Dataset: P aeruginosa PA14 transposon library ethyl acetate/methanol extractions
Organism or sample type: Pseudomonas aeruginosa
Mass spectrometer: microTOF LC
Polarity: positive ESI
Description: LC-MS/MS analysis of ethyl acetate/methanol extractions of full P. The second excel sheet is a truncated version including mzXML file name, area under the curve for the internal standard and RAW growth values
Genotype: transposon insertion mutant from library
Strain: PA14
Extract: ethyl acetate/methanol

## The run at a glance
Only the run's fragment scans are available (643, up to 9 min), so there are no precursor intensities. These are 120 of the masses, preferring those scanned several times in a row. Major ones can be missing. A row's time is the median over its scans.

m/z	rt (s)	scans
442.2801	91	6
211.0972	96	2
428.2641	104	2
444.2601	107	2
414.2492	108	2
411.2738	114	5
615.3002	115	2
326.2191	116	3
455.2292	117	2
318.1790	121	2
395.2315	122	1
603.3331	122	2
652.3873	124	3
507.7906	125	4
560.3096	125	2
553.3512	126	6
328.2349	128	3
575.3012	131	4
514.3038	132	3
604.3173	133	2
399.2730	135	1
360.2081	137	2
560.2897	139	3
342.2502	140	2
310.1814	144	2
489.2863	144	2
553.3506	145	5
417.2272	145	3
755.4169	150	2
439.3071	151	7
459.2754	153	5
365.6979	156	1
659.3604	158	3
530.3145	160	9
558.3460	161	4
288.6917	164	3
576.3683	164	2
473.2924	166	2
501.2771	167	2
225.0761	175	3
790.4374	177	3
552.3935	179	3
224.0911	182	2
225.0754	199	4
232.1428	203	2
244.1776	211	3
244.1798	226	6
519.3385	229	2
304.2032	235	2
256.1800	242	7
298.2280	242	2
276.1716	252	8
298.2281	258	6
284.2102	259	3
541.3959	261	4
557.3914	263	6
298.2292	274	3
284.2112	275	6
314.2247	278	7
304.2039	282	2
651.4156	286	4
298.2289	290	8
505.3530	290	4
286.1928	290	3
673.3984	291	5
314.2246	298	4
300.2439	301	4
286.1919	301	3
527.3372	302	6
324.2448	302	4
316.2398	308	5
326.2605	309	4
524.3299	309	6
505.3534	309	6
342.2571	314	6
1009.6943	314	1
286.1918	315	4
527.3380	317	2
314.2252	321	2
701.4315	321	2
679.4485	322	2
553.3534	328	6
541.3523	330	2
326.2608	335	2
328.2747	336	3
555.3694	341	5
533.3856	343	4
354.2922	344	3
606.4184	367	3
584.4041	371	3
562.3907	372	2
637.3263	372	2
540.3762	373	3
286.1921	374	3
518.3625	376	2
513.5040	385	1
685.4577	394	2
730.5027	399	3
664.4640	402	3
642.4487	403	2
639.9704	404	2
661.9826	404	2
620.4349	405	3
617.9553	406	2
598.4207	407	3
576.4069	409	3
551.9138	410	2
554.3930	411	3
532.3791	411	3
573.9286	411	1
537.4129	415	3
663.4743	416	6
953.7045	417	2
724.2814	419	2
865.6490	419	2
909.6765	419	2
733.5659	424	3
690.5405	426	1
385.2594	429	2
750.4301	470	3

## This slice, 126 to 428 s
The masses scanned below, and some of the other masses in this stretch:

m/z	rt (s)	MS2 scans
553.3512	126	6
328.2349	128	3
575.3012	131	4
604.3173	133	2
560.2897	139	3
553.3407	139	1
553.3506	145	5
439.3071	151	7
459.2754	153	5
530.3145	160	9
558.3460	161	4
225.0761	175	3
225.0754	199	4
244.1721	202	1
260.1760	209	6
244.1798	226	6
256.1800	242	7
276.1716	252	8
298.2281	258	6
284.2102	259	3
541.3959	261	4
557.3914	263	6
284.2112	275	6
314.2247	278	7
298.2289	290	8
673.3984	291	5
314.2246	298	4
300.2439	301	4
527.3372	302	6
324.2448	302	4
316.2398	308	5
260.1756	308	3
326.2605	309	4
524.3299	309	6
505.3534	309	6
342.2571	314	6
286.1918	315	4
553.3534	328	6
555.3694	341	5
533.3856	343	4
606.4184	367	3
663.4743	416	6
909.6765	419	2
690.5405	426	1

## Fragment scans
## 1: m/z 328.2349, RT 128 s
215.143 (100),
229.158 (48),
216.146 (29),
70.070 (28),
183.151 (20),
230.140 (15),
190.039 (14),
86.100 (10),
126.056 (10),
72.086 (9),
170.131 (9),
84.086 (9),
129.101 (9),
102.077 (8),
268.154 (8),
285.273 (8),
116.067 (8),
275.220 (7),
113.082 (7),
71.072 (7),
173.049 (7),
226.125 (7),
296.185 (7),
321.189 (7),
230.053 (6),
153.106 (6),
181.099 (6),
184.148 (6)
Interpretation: Best ion formula, uncertain: C14H34NO7+. The call may need more than this one scan. Some main peaks are unassigned, so the spectrum may be mixed.

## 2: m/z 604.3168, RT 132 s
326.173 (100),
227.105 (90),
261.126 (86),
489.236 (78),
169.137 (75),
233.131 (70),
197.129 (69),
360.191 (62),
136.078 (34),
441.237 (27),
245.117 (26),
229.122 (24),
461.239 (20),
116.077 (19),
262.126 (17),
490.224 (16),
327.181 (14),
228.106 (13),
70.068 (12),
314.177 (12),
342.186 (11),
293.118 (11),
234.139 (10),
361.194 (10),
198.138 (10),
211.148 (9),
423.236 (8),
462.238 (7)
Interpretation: Best ion formula, uncertain: C29H43N6O8+. The selected precursor is its M+1 isotope peak.

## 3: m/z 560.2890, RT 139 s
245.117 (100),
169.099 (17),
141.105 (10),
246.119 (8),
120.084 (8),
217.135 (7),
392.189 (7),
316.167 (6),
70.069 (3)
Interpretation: Best ion formula, uncertain: C24H42N5O10+. This scan alone may not settle the call.
Annotated peaks: 169.099 = C13H13+; 217.135 = C13H17N2O+; 245.117 = C15H17O3+; 392.189 = C17H30NO9+
Chance of each structure for C24H41N5O10 [M+H]+: CCC(C)C(NC(=O)C(CCC(=O)O)NC(=O)C(N)C(C)O)C(=O)N1CCCC1C(=O)NC(C(=O)O)C(C)O (in silico), p=0.08; CC(C)CC(NC(=O)C(CCC(=O)O)NC(=O)C(N)C(C)O)C(=O)N1CCCC1C(=O)NC(C(=O)O)C(C)O (in silico), p=0.05; none of these, p=0.87

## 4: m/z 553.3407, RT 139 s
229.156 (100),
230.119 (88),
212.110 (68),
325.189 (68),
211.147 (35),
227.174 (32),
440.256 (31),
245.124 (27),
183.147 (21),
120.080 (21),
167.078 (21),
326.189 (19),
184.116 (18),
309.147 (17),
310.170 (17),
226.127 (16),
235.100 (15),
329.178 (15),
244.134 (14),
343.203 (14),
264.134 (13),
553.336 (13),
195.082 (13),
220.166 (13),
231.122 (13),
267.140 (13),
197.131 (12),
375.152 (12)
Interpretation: Ion C26H45N6O7+, likely [M+H]+ of C26H44N6O7; structure open. This scan alone may not settle the call.
Annotated peaks: 120.080 = C8H10N+; 197.131 = C15H17+; 211.147 = C16H19+; 220.166 = C9H22N3O3+; 226.127 = C8H20NO6+; 227.174 = C12H23N2O2+; 230.119 = C14H16NO2+; 235.100 = C14H11N4+; 244.134 = C15H18NO2+; 245.124 = C9H17N4O4+; 264.134 = C13H18N3O3+; 309.147 = C15H21N2O5+; 310.170 = C10H24N5O6+; 325.189 = C15H25N4O4+; 326.189 = C12H28N3O7+; 440.256 = C25H34N3O4+; 553.336 = C26H45N6O7+ precursor

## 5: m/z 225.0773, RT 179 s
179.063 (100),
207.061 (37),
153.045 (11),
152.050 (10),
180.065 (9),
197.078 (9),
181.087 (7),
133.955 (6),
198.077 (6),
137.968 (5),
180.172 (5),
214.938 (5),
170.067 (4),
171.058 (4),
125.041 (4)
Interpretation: Best ion formula, uncertain: C12H9N4O+. Some main peaks are unassigned, so the spectrum may be mixed.

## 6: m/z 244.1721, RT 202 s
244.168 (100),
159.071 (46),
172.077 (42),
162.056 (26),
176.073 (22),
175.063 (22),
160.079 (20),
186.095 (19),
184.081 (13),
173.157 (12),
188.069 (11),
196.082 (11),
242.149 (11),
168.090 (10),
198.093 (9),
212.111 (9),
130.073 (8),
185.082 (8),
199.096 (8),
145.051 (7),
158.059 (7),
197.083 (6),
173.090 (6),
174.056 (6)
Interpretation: Best ion formula, uncertain: C16H22NO+. This scan alone may not settle the call. Some main peaks are unassigned, so the spectrum may be mixed.

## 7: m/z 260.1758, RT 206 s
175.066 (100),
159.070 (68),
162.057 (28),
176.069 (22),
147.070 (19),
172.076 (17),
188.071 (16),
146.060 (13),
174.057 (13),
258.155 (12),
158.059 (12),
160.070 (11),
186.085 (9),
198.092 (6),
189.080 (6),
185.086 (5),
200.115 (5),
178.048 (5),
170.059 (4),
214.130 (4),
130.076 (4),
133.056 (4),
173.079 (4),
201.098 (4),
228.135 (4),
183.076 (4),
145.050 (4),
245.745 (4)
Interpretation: Reads as calcium adduct ion (CaC15H26N+).

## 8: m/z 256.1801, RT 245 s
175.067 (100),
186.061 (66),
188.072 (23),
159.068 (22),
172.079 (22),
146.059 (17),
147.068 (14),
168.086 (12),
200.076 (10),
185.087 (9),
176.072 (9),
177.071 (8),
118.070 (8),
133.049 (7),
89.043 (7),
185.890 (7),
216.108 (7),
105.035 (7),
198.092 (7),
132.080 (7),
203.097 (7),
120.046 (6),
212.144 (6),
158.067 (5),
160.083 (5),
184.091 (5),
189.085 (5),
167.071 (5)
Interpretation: Reads as calcium adduct ion (CaC12H28N2O+).

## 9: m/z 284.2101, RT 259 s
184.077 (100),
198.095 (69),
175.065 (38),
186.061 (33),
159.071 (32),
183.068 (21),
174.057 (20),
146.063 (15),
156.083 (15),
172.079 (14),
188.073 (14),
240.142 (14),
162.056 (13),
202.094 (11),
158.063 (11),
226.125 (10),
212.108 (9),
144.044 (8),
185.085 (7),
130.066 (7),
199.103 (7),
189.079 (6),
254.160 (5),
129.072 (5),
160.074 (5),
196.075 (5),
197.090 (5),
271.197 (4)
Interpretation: Reads as calcium adduct ion (CaC14H32N2O+). This scan alone may not settle the call.

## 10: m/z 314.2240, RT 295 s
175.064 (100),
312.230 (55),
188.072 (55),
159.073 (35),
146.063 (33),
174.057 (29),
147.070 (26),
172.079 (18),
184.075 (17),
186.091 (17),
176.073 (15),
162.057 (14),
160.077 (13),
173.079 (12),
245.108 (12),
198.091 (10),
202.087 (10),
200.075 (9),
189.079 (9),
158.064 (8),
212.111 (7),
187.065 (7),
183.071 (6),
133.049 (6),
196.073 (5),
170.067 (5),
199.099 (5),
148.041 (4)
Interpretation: Reads as magnesium adduct ion (MgC16H31N2ONa+).

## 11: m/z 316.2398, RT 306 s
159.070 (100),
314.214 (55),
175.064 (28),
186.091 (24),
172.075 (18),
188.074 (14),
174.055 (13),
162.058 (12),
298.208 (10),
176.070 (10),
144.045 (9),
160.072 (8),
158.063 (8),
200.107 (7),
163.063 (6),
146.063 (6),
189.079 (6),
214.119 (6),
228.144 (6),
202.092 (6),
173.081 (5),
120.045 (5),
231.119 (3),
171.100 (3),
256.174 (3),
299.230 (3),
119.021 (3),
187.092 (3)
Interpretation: Reads as calcium adduct ion (CaC15H36N2O2+). This scan alone may not settle the call.

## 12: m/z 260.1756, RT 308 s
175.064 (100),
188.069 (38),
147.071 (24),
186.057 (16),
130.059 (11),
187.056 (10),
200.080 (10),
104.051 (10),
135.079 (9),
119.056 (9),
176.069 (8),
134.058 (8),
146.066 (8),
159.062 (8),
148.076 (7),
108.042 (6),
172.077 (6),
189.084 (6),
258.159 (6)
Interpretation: Reads as calcium adduct ion (CaC11H28N2O2+).

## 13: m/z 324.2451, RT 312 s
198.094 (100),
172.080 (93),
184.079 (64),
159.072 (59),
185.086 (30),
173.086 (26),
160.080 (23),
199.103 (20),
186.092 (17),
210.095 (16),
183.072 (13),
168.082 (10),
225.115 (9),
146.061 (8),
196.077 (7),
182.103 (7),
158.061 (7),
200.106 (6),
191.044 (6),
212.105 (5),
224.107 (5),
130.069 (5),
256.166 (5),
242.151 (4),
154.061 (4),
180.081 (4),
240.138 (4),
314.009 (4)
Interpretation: Reads as calcium adduct ion (CaC17H36N2O+).

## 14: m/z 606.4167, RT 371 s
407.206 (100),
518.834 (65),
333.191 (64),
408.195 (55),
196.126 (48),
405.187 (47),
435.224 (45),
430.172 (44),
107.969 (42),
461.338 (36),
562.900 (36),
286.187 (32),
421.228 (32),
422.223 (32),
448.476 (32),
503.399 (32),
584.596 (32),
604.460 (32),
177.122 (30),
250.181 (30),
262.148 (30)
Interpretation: Best ion formula, uncertain: C33H61KNO6+. Another ion of the same compound would help confirm this.

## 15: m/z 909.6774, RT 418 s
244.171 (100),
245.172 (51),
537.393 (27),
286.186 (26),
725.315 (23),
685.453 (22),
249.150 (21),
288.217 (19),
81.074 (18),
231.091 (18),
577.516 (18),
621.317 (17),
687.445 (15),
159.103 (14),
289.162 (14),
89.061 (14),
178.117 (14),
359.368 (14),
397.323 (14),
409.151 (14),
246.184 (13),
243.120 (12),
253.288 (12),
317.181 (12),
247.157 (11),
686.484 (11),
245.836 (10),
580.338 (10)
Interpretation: Best ion formula, uncertain: C52H93O12+. Another ion of the same compound would help confirm this.

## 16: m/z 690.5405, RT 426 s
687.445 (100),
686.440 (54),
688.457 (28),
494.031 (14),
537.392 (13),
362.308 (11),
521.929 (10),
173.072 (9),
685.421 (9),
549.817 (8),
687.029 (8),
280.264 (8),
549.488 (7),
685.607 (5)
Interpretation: Best ion formula, uncertain: C38H77NO7P+. This scan alone may not settle the call.

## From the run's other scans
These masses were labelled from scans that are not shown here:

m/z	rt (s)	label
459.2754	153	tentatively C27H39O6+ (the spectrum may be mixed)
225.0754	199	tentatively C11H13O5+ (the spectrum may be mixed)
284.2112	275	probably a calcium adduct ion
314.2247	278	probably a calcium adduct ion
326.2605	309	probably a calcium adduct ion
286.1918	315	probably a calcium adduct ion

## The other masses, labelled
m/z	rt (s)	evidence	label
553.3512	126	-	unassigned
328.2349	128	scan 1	tentatively C14H34NO7+ (the spectrum may be mixed)
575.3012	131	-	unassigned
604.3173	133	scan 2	perhaps an isotope peak of C29H43N6O8+
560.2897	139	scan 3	tentatively C24H42N5O10+
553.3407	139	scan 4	probably C26H44N6O7 [M+H]+
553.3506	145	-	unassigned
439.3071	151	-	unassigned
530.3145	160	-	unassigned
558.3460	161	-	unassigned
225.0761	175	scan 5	tentatively C12H9N4O+ (the spectrum may be mixed)
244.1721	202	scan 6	tentatively C16H22NO+ (the spectrum may be mixed)
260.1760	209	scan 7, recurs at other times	probably a calcium adduct ion (perhaps background, or a peak's tail)
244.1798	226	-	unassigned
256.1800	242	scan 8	probably a calcium adduct ion
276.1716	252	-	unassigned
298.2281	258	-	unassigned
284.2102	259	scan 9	probably a calcium adduct ion
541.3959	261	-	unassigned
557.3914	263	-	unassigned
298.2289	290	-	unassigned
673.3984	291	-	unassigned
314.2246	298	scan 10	probably a magnesium adduct ion
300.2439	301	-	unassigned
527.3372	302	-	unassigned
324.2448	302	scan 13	probably a calcium adduct ion
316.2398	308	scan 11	probably a calcium adduct ion
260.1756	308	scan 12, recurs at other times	probably a calcium adduct ion (perhaps background, or a peak's tail)
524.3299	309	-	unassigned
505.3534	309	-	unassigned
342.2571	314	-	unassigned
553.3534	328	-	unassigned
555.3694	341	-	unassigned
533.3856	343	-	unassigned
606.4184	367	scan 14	tentatively C33H61KNO6+, in a PEG-type series, so probably a contaminant
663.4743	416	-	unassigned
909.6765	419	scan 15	tentatively C52H93O12+
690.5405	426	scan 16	tentatively C38H77NO7P+